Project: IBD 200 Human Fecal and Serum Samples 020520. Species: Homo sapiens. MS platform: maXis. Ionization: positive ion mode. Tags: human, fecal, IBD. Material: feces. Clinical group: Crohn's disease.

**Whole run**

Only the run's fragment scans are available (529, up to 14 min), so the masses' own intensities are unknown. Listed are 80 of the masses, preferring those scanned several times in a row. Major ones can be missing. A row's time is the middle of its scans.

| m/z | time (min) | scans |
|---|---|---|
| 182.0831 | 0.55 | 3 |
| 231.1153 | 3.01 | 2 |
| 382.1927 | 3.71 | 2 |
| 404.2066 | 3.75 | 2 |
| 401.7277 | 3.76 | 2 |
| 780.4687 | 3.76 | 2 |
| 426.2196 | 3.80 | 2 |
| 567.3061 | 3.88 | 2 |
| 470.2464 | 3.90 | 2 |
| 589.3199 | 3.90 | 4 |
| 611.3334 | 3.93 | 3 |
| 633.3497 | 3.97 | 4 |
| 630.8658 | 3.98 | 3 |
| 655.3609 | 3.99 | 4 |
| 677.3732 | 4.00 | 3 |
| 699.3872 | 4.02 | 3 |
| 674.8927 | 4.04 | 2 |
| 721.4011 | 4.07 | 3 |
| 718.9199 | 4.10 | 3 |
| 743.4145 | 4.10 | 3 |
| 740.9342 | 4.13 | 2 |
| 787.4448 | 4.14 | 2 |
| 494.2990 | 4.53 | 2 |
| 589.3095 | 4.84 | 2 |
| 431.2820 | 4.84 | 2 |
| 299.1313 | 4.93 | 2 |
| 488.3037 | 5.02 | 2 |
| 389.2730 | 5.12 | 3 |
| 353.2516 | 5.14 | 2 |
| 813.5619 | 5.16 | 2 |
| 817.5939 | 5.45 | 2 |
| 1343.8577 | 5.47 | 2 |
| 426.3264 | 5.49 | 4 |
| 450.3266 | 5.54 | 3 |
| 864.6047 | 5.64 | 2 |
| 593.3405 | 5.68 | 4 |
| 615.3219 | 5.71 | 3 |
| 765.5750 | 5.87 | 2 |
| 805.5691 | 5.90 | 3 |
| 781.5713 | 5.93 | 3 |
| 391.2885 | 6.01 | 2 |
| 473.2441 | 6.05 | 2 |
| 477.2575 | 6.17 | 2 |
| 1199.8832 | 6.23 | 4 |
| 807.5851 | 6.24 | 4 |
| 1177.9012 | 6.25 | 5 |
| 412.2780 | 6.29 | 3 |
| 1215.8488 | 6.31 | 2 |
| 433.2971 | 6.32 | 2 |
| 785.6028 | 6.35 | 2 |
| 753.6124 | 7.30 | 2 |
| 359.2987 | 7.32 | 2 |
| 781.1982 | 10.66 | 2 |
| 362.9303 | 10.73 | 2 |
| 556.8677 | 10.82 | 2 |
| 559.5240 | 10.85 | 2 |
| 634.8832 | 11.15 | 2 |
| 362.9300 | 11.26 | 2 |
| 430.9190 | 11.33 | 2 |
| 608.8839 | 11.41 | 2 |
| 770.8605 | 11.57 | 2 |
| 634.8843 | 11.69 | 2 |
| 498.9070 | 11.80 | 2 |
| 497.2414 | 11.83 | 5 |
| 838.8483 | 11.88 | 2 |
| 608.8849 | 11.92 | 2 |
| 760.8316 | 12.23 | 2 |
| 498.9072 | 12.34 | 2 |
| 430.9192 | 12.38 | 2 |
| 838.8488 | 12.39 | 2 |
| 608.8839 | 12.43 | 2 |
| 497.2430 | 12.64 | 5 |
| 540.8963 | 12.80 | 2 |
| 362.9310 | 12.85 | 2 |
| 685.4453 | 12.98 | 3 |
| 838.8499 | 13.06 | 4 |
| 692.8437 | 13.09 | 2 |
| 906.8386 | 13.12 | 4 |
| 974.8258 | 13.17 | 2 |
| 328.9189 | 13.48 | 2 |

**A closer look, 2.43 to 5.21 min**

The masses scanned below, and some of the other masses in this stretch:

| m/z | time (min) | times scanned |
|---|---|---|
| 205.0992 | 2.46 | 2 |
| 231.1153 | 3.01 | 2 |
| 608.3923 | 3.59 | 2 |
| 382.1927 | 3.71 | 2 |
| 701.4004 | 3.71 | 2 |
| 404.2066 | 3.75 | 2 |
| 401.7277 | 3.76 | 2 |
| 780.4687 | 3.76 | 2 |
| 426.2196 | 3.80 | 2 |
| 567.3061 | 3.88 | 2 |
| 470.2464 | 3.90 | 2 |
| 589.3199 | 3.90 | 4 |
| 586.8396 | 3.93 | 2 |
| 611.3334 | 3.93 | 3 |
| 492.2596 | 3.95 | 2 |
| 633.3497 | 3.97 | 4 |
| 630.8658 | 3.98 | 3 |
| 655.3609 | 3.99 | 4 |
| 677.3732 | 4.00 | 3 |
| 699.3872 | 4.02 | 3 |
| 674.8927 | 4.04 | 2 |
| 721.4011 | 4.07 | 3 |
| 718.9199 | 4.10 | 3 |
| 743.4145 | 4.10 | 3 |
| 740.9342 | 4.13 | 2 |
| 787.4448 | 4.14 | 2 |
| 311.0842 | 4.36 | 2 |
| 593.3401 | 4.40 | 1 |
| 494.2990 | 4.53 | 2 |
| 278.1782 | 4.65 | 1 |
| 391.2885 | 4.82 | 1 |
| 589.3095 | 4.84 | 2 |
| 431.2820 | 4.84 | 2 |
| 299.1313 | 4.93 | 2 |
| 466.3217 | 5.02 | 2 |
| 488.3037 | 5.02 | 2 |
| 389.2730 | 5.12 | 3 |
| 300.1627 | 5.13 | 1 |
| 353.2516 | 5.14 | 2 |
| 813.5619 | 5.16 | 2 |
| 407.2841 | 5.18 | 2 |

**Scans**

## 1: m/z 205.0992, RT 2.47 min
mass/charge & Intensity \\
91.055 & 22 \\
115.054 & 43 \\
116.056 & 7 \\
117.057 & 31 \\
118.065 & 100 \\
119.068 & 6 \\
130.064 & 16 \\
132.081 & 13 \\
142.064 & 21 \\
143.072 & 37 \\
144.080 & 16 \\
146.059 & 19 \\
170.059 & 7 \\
[M+H]+ of C11H12N2O2; best candidate, uncertain: Tryptophan, NC(Cc1c[nH]c2ccccc12)C(=O)O.
Candidates for C11H12N2O2 [M+H]+, with the chance of each: Tryptophan, NC(Cc1c[nH]c2ccccc12)C(=O)O (0.51) | other (0.49)
Peak assignments: 170.059 C11H8NO+ (H2O + NH3 lost) | 146.059 C9H8NO+ (C2H5NO lost) | 144.080 C10H10N+ (CH3NO2 lost) | 142.064 C10H8N+ (CH5NO2 lost) | 132.081 C9H10N+ (C2H3NO2 lost) | 130.064 C9H8N+ (C2H5NO2 lost) | 118.065 C8H8N+ (C3H5NO2 lost) | 115.054 C9H7+ (C2H6N2O2 lost) | 91.055 C7H7+

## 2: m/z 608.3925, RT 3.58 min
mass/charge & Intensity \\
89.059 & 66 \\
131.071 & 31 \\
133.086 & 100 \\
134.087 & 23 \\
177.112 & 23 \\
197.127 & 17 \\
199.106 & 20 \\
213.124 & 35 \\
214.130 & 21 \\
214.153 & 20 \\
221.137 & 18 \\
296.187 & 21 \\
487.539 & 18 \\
The ion is C26H58NO14+. Class: Organooxygen compounds. This scan alone may not settle the call.
Peak assignments: 296.187 C16H26NO4+ | 221.137 C10H21O5+ | 177.112 C8H17O4+ | 133.086 C6H13O3+ | 131.071 C6H11O3+ | 89.059 C4H9O2+

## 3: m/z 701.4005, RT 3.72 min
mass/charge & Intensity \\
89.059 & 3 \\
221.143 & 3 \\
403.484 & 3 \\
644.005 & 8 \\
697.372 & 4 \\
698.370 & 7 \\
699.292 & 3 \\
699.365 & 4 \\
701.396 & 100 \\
Best ion formula, uncertain: C30H62NaO16+. This ion alone may not settle the call.

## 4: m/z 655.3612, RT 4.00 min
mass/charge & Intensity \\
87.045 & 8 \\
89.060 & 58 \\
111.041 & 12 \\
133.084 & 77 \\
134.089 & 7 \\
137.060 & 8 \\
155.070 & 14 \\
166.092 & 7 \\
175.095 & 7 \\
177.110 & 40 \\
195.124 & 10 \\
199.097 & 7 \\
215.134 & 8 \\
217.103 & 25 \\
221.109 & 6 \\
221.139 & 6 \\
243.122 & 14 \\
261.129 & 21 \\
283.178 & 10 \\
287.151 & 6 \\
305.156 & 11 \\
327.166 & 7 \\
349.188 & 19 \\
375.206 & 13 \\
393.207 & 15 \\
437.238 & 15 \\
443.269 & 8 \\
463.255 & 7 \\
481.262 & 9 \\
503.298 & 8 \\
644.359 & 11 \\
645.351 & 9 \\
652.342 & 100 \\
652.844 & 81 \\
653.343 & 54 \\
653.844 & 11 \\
Best ion formula, uncertain: C30H55O15+. This scan alone may not settle the call.

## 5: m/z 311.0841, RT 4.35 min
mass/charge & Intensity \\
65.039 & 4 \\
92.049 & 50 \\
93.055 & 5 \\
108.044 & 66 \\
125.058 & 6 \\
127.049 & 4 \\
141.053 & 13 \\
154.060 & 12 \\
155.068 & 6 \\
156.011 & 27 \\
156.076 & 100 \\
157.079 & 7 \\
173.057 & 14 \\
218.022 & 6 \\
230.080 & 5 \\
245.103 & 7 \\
[M+H]+ of C12H14N4O4S; best candidate, uncertain: Sulfadimethoxine, COc1cc(NS(=O)(=O)c2ccc(N)cc2)nc(OC)n1. This scan alone may not settle the call.
Candidates for C12H14N4O4S [M+H]+, with the chance of each: Sulfadimethoxine, COc1cc(NS(=O)(=O)c2ccc(N)cc2)nc(OC)n1 (0.62) | Sulfadoxine, COc1ncnc(NS(=O)(=O)c2ccc(N)cc2)c1OC (0.06) | sulphamoprine, COc1cc(OC)nc(NS(=O)(=O)c2ccc(N)cc2)n1 (0.05) | other (0.27)
Peak assignments: 245.103 C12H13N4O2+ (H2O2S lost) | 173.057 C6H9N2O4+ | 156.076 C6H10N3O2+ | 156.011 C6H6NO2S+ | 154.060 C6H8N3O2+ | 127.049 C5H7N2O2+ | 125.058 C7H9O2+ | 108.044 C6H6NO+ | 92.049 C6H6N+ | 65.039 C5H5+

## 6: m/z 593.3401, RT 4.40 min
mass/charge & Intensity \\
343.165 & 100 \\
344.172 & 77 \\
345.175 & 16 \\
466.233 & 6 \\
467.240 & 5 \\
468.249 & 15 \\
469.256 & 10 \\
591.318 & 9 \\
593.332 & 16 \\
Best ion formula, uncertain: C33H45N4O6+. This scan alone may not settle the call.
Candidates for C33H44N4O6 [M+H]+, with the chance of each: CCC1=C(C)C(=O)NC1CC1=NC(=Cc2[nH]c(CC3NC(=O)C(CC)C3C)c(C)c2CCC(=O)O)C(CCC(=O)O)=C1C (in silico) (0.09) | CCC=C(C)C(Cc1[nH]c(C=C2N=C(CC3NC(=O)C(C)=C3CC)C(C)=C2CCC(=O)O)c(CCC(=O)O)c1C)NC=O (0.03) | other (0.88)
Peak assignments: 593.332 precursor | 469.256 C28H37O6+ | 467.240 C28H35O6+

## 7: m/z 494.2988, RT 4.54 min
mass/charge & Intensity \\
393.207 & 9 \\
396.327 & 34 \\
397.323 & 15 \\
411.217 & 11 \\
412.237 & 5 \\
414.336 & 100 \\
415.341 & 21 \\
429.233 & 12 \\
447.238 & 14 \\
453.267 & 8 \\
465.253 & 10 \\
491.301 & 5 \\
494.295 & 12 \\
C27H44NO5S+; most likely C27H43NO5S as [M+H]+. No structure assigned. This scan alone may not settle the call.
Peak assignments: 494.295 precursor | 453.267 C25H41O5S+ (C2H3N lost) | 414.336 C27H44NO2+ (SO3 lost) | 411.217 C22H35O5S+ (C5H9N lost) | 396.327 C27H42NO+ (H2O4S lost) | 393.207 C22H33O4S+

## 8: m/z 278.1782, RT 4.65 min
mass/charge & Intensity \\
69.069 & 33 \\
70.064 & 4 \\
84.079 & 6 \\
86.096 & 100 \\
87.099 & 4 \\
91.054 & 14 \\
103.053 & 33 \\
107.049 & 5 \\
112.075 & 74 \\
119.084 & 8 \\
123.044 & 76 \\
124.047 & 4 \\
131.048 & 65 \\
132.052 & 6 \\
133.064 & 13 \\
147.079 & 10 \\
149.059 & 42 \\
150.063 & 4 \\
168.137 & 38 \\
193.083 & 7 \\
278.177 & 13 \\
C16H24NO3+; most likely C16H23NO3 as [M+H]+. No structure assigned.
Peak assignments: 278.177 precursor | 168.137 C10H18NO+ | 149.059 C9H9O2+ | 147.079 C10H11O+ | 133.064 C9H9O+ | 131.048 C9H7O+ | 123.044 C7H7O2+ | 119.084 C9H11+ | 112.075 C6H10NO+ | 107.049 C7H7O+ | 103.053 C8H7+ | 91.054 C7H7+ | 86.096 C5H12N+ | 84.079 C5H10N+ | 70.064 C4H8N+ | 69.069 C5H9+

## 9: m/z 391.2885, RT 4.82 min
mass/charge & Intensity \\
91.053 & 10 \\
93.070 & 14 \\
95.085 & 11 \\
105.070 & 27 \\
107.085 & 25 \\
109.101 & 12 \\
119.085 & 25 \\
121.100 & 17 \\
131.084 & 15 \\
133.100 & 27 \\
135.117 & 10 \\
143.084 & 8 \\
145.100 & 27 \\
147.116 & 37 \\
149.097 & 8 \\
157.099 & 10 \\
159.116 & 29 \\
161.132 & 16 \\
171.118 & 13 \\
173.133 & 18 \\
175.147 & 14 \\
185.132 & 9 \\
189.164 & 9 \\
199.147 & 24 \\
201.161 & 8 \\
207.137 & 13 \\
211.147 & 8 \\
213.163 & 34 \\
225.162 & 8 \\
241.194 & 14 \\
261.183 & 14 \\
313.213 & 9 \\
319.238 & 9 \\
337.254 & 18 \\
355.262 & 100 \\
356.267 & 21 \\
Best ion formula, uncertain: C24H39O4+. Class: Steroids and steroid derivatives. This scan alone may not settle the call.
Candidates, with the chance of each: CC(CCC(=O)O)C1CCC2C3CC(=O)C4CC(O)CCC4(C)C3CCC12C as [M+H]+ (0.13) | 3beta,7beta-Dihydroxychol-5-en-24-oic Acid, CC(CCC(=O)O)C1CCC2C3C(O)C=C4CC(O)CCC4(C)C3CCC12C as [M+H]+ (0.05) | Muricholic acid, CC(CCC(=O)O)C1CCC2C3C(O)C(O)C4CC(O)CCC4(C)C3CCC12C as [M+H-H2O]+ (0.03) | 12alpha-hydroxy-3-oxo-5beta-cholan-24-oate, CC(CCC(=O)O)C1CCC2C3CCC4CC(=O)CCC4(C)C3CC(O)C12C as [M+H]+ (0.03) | other (0.76)
Peak assignments: 355.262 C24H35O2+ (2 H2O lost) | 337.254 C24H33O+ (3 H2O lost) | 319.238 C24H31+ | 313.213 C21H29O2+ | 261.183 C17H25O2+ | 241.194 C18H25+ | 213.163 C16H21+ | 211.147 C16H19+ | 207.137 C13H19O2+ | 201.161 C15H21+ | 199.147 C15H19+ | 189.164 C14H21+ | 185.132 C14H17+ | 175.147 C13H19+ | 173.133 C13H17+ | 171.118 C13H15+ | 161.132 C12H17+ | 159.116 C12H15+ | 157.099 C12H13+ | 149.097 C10H13O+ | 147.116 C11H15+ | 145.100 C11H13+ | 143.084 C11H11+ | 135.117 C10H15+ | 133.100 C10H13+ | 131.084 C10H11+ | 121.100 C9H13+ | 119.085 C9H11+ | 109.101 C8H13+ | 107.085 C8H11+ | 105.070 C8H9+ | 95.085 C7H11+ | 93.070 C7H9+ | 91.053 C7H7+

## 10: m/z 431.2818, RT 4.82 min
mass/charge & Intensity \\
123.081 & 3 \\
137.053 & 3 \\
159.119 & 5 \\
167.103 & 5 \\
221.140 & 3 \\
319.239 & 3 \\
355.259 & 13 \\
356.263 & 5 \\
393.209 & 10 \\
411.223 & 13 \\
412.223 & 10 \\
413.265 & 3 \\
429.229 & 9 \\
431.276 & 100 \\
Best ion formula, uncertain: C24H40NaO5+. This scan alone may not settle the call.

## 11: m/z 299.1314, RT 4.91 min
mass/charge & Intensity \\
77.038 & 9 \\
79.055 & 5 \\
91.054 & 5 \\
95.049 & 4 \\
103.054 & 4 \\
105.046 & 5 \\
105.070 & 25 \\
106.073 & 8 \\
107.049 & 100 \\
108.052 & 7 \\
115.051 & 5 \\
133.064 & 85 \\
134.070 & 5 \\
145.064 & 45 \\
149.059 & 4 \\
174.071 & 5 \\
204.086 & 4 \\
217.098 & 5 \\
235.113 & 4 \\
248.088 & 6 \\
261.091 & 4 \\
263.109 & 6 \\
[M+H]+ of C18H18O4; best candidate, uncertain: Enterolactone, O=C1OCC(Cc2cccc(O)c2)C1Cc1cccc(O)c1.
Candidates for C18H18O4 [M+H]+, with the chance of each: Enterolactone, O=C1OCC(Cc2cccc(O)c2)C1Cc1cccc(O)c1 (0.65) | 4,5-bis[(3-hydroxyphenyl)methyl]oxolan-3-one, O=C1COC(Cc2cccc(O)c2)C1Cc1cccc(O)c1 (0.21) | 4,4-bis[(3-hydroxyphenyl)methyl]oxolan-2-one, O=C1CC(Cc2cccc(O)c2)(Cc2cccc(O)c2)CO1 (0.06) | other (0.08)
Peak assignments: 263.109 C18H15O2+ (2 H2O lost) | 235.113 C17H15O+ (CH2O2 + H2O lost) | 149.059 C9H9O2+ | 145.064 C10H9O+ | 133.064 C9H9O+ | 107.049 C7H7O+ | 105.070 C8H9+ | 103.054 C8H7+ | 95.049 C6H7O+ | 91.054 C7H7+ | 79.055 C6H7+ | 77.038 C6H5+

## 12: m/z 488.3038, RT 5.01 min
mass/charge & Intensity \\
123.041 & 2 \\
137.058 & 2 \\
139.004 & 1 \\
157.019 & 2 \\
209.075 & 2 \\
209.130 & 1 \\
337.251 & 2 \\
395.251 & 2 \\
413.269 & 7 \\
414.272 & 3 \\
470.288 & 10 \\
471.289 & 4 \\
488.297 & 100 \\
Tentatively glycocholic acid, CC(CCC(=O)NCC(=O)O)C1CCC2C3C(O)CC4CC(O)CCC4(C)C3CC(O)C12C or a related isomer (C26H43NO6, [M+Na]+). Class: Steroids and steroid derivatives. This scan alone may not settle the call.
Candidates for C26H43NO6 [M+Na]+, with the chance of each: glycocholic acid, CC(CCC(=O)NCC(=O)O)C1CCC2C3C(O)CC4CC(O)CCC4(C)C3CC(O)C12C (0.28) | CC(CCC(=O)NCC(=O)O)C1CCC2C3CC(O)C4CC(O)CCC4(C)C3CC(O)C12C (0.08) | CC(CCC(=O)NCC(=O)O)C1CCC2C3(O)CCC4CC(O)CCC4(C)C3CC(O)C12C (0.04) | other (0.60)
Peak assignments: 488.297 precursor | 470.288 C26H41NNaO5+ (H2O lost) | 395.251 C24H36NaO3+ (C2H7NO3 lost) | 123.041 C5H8NaO2+

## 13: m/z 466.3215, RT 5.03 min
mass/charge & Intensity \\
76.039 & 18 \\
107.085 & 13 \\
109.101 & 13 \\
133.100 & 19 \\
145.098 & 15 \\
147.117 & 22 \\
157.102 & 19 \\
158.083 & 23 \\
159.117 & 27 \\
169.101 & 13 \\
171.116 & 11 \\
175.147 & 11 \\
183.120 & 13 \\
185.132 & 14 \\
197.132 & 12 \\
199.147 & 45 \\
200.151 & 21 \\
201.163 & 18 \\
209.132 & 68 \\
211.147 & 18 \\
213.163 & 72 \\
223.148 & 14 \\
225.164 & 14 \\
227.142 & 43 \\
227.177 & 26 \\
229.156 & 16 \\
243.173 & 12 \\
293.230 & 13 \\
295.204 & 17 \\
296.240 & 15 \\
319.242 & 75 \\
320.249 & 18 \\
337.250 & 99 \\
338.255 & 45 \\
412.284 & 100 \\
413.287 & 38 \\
Appears at about the same time as scan 12, and together they fit one molecule, C26H43NO6, as [M+Na]+ there and [M+H]+ here. Likely glycocholic acid, CC(CCC(=O)NCC(=O)O)C1CCC2C3C(O)CC4CC(O)CCC4(C)C3CC(O)C12C (C26H43NO6, [M+H]+). Class: Steroids and steroid derivatives. This scan alone may not settle the call.
Candidates for C26H43NO6 [M+H]+, with the chance of each: glycocholic acid, CC(CCC(=O)NCC(=O)O)C1CCC2C3C(O)CC4CC(O)CCC4(C)C3CC(O)C12C (0.83) | other (0.17)
Peak assignments: 412.284 C26H38NO3+ (3 H2O lost) | 337.250 C24H33O+ | 319.242 C24H31+ | 293.230 C15H33O5+ | 243.173 C17H23O+ | 229.156 C16H21O+ | 227.177 C17H23+ | 227.142 C16H19O+ | 225.164 C17H21+ | 223.148 C17H19+ | 213.163 C16H21+ | 211.147 C16H19+ | 209.132 C16H17+ | 201.163 C15H21+ | 199.147 C15H19+ | 197.132 C15H17+ | 185.132 C14H17+ | 175.147 C13H19+ | 171.116 C13H15+ | 169.101 C13H13+ | 159.117 C12H15+ | 158.083 C7H12NO3+ (*C(C)CCC(=O)NCC(=O)O) | 157.102 C12H13+ | 147.117 C11H15+ | 133.100 C10H13+ | 109.101 C8H13+ | 107.085 C8H11+ | 76.039 C2H6NO2+

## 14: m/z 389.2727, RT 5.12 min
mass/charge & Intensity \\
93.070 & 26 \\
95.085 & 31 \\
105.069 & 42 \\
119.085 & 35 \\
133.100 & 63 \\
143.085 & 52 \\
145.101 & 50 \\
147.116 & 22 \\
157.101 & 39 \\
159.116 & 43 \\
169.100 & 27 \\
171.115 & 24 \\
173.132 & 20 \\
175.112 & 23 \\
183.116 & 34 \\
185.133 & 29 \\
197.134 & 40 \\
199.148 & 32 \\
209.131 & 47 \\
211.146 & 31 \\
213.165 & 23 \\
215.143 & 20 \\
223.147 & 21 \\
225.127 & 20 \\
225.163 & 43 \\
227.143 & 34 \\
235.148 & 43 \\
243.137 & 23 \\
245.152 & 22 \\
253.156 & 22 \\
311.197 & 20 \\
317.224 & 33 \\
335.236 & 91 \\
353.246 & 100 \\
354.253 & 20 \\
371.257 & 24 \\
The ion is C24H37O4+. Class: Steroids and steroid derivatives. This scan alone may not settle the call.
Candidates, with the chance of each: 7-Ketodeoxycholic acid, CC(CCC(=O)O)C1CCC2C3C(=O)CC4CC(O)CCC4(C)C3CC(O)C12C as [M+H-H2O]+ (0.20) | 3,12-Diketocholanic acid, CC(CCC(=O)O)C1CCC2C3CCC4CC(=O)CCC4(C)C3CC(=O)C12C as [M+H]+ (0.16) | CC(CCC(=O)O)C1CCC2C3C(=O)CC4CC=CCC4(C)C3CC(O)C12C as [M+H]+ (in silico) (0.04) | CC(CCC(=O)O)C1CCC2C3C(=O)CC4CC(O)CCC4(C)C3C(O)CC12C as [M+H-H2O]+ (0.03) | other (0.57)
Peak assignments: 371.257 C24H35O3+ (H2O lost) | 353.246 C24H33O2+ (2 H2O lost) | 335.236 C24H31O+ (3 H2O lost) | 317.224 C24H29+ | 311.197 C21H27O2+ | 245.152 C16H21O2+ | 243.137 C16H19O2+ | 227.143 C16H19O+ | 225.163 C17H21+ | 215.143 C15H19O+ | 213.165 C16H21+ | 211.146 C16H19+ | 209.131 C16H17+ | 199.148 C15H19+ | 197.134 C15H17+ | 185.133 C14H17+ | 183.116 C14H15+ | 175.112 C12H15O+ | 173.132 C13H17+ | 169.100 C13H13+ | 159.116 C12H15+ | 157.101 C12H13+ | 147.116 C11H15+ | 145.101 C11H13+ | 143.085 C11H11+ | 133.100 C10H13+ | 119.085 C9H11+ | 105.069 C8H9+ | 95.085 C7H11+ | 93.070 C7H9+

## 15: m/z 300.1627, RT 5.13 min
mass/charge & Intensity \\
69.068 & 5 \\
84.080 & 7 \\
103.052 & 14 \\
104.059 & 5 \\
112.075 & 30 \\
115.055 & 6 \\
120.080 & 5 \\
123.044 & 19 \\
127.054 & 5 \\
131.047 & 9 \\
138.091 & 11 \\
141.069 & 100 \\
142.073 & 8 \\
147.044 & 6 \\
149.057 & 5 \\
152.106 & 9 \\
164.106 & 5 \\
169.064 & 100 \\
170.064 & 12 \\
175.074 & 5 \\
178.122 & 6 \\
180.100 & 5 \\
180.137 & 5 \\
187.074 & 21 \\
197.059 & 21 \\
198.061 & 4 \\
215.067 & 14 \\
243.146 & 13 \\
[M+H]+ of C18H21NO3; best candidate, uncertain: O=C(C=CC=CC=Cc1ccc(O)c(O)c1)N1CCCCC1.
Candidates for C18H21NO3 [M+H]+, with the chance of each: O=C(C=CC=CC=Cc1ccc(O)c(O)c1)N1CCCCC1 (0.67) | other (0.33)
Peak assignments: 197.059 C13H9O2+ | 187.074 C12H11O2+ | 180.137 C11H18NO+ | 180.100 C10H14NO2+ | 178.122 C11H16NO+ | 175.074 C11H11O2+ | 169.064 C12H9O+ | 164.106 C10H14NO+ | 152.106 C9H14NO+ | 147.044 C9H7O2+ | 141.069 C11H9+ | 138.091 C8H12NO+ | 131.047 C9H7O+ | 127.054 C10H7+ | 123.044 C7H7O2+ | 120.080 C8H10N+ | 115.055 C9H7+ | 112.075 C6H10NO+ | 103.052 C8H7+ | 84.080 C5H10N+ | 69.068 C5H9+

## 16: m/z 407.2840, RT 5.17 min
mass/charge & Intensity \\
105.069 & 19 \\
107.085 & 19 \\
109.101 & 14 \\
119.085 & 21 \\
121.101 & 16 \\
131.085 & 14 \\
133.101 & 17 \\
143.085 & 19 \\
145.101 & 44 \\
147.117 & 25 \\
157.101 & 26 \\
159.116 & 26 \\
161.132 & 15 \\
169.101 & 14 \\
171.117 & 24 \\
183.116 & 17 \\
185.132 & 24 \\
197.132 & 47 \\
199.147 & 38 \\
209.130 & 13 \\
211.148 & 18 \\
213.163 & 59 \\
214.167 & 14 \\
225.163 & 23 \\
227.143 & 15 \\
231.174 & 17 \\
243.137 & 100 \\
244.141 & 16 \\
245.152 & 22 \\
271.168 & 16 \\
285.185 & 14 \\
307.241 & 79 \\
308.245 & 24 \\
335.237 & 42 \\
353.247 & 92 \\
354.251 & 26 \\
The ion is C24H39O5+. Class: Steroids and steroid derivatives. This scan alone may not settle the call.
Peak assignments: 353.247 C24H33O2+ (3 H2O lost) | 335.237 C24H31O+ | 307.241 C23H31+ | 245.152 C16H21O2+ | 231.174 C16H23O+ | 213.163 C16H21+ | 211.148 C16H19+ | 209.130 C16H17+ | 199.147 C15H19+ | 197.132 C15H17+ | 185.132 C14H17+ | 183.116 C14H15+ | 171.117 C13H15+ | 169.101 C13H13+ | 161.132 C12H17+ | 159.116 C12H15+ | 157.101 C12H13+ | 147.117 C11H15+ | 145.101 C11H13+ | 143.085 C11H11+ | 133.101 C10H13+ | 131.085 C10H11+ | 121.101 C9H13+ | 119.085 C9H11+ | 109.101 C8H13+ | 107.085 C8H11+ | 105.069 C8H9+

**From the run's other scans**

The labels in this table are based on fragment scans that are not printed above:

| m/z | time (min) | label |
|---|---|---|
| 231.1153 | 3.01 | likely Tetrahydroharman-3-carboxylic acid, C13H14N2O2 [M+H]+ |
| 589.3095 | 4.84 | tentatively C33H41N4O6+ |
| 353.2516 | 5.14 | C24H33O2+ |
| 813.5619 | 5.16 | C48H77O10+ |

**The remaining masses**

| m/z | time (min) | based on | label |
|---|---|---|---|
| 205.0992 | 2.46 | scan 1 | tentatively Tryptophan, C11H12N2O2 [M+H]+ |
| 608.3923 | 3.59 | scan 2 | probably C26H58NO14+, in a PEG-type series, so probably a contaminant |
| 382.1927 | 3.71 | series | probably a PEG-type polymer or detergent, one of a series 44.026 Da apart in neutral mass |
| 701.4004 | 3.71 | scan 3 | tentatively C30H62NaO16+ |
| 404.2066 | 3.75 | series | probably a PEG-type polymer or detergent, one of a series 44.026 Da apart in neutral mass |
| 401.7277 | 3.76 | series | probably a PEG-type polymer or detergent, one of a series 44.026 Da apart in neutral mass |
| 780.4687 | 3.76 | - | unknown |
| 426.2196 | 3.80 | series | probably a PEG-type polymer or detergent, one of a series 44.026 Da apart in neutral mass |
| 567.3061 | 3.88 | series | probably a PEG-type polymer or detergent, one of a series 44.026 Da apart in neutral mass |
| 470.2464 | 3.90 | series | probably a PEG-type polymer or detergent, one of a series 44.026 Da apart in neutral mass |
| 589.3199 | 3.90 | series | probably a PEG-type polymer or detergent, one of a series 44.026 Da apart in neutral mass |
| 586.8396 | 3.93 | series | probably a PEG-type polymer or detergent, one of a series 44.026 Da apart in neutral mass |
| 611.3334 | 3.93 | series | probably a PEG-type polymer or detergent, one of a series 44.026 Da apart in neutral mass |
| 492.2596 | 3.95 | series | probably a PEG-type polymer or detergent, one of a series 44.026 Da apart in neutral mass |
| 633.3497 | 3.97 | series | probably a PEG-type polymer or detergent, one of a series 44.026 Da apart in neutral mass |
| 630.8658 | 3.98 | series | probably a PEG-type polymer or detergent, one of a series 44.026 Da apart in neutral mass |
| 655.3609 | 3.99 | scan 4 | tentatively C30H55O15+, in a PEG-type series, so probably a contaminant |
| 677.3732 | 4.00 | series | probably a PEG-type polymer or detergent, one of a series 44.026 Da apart in neutral mass |
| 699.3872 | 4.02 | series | probably a PEG-type polymer or detergent, one of a series 44.026 Da apart in neutral mass |
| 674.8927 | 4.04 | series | probably a PEG-type polymer or detergent, one of a series 44.026 Da apart in neutral mass |
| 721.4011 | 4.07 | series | probably a PEG-type polymer or detergent, one of a series 44.026 Da apart in neutral mass |
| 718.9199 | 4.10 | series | probably a PEG-type polymer or detergent, one of a series 44.026 Da apart in neutral mass |
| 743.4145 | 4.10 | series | probably a PEG-type polymer or detergent, one of a series 44.026 Da apart in neutral mass |
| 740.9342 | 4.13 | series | probably a PEG-type polymer or detergent, one of a series 44.026 Da apart in neutral mass |
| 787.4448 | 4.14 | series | probably a PEG-type polymer or detergent, one of a series 44.026 Da apart in neutral mass |
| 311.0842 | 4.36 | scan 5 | tentatively Sulfadimethoxine, C12H14N4O4S [M+H]+, often an added standard |
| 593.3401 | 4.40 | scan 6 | tentatively C33H45N4O6+ |
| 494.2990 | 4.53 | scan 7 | probably C27H43NO5S [M+H]+ |
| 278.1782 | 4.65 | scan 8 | probably C16H23NO3 [M+H]+ |
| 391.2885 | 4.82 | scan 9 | tentatively C24H39O4+ |
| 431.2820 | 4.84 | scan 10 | tentatively C24H40NaO5+ |
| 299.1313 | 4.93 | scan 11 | tentatively Enterolactone, C18H18O4 [M+H]+ |
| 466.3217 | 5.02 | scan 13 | likely glycocholic acid, C26H43NO6 [M+H]+ |
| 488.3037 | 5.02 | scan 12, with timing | probably [M+Na]+ of the molecule that gives 466.3217 (likely glycocholic acid) |
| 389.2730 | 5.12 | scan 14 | probably C24H37O4+ |
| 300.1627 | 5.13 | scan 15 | tentatively O=C(C=CC=CC=Cc1ccc(O)c(O)c1)N1CCCCC1, C18H21NO3 [M+H]+ |
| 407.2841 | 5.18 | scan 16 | probably C24H39O5+ |

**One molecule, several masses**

- At 5.02 min, 2 masses probably come from one molecule, likely glycocholic acid (C26H43NO6): 466.3217 [M+H]+ and 488.3037 [M+Na]+.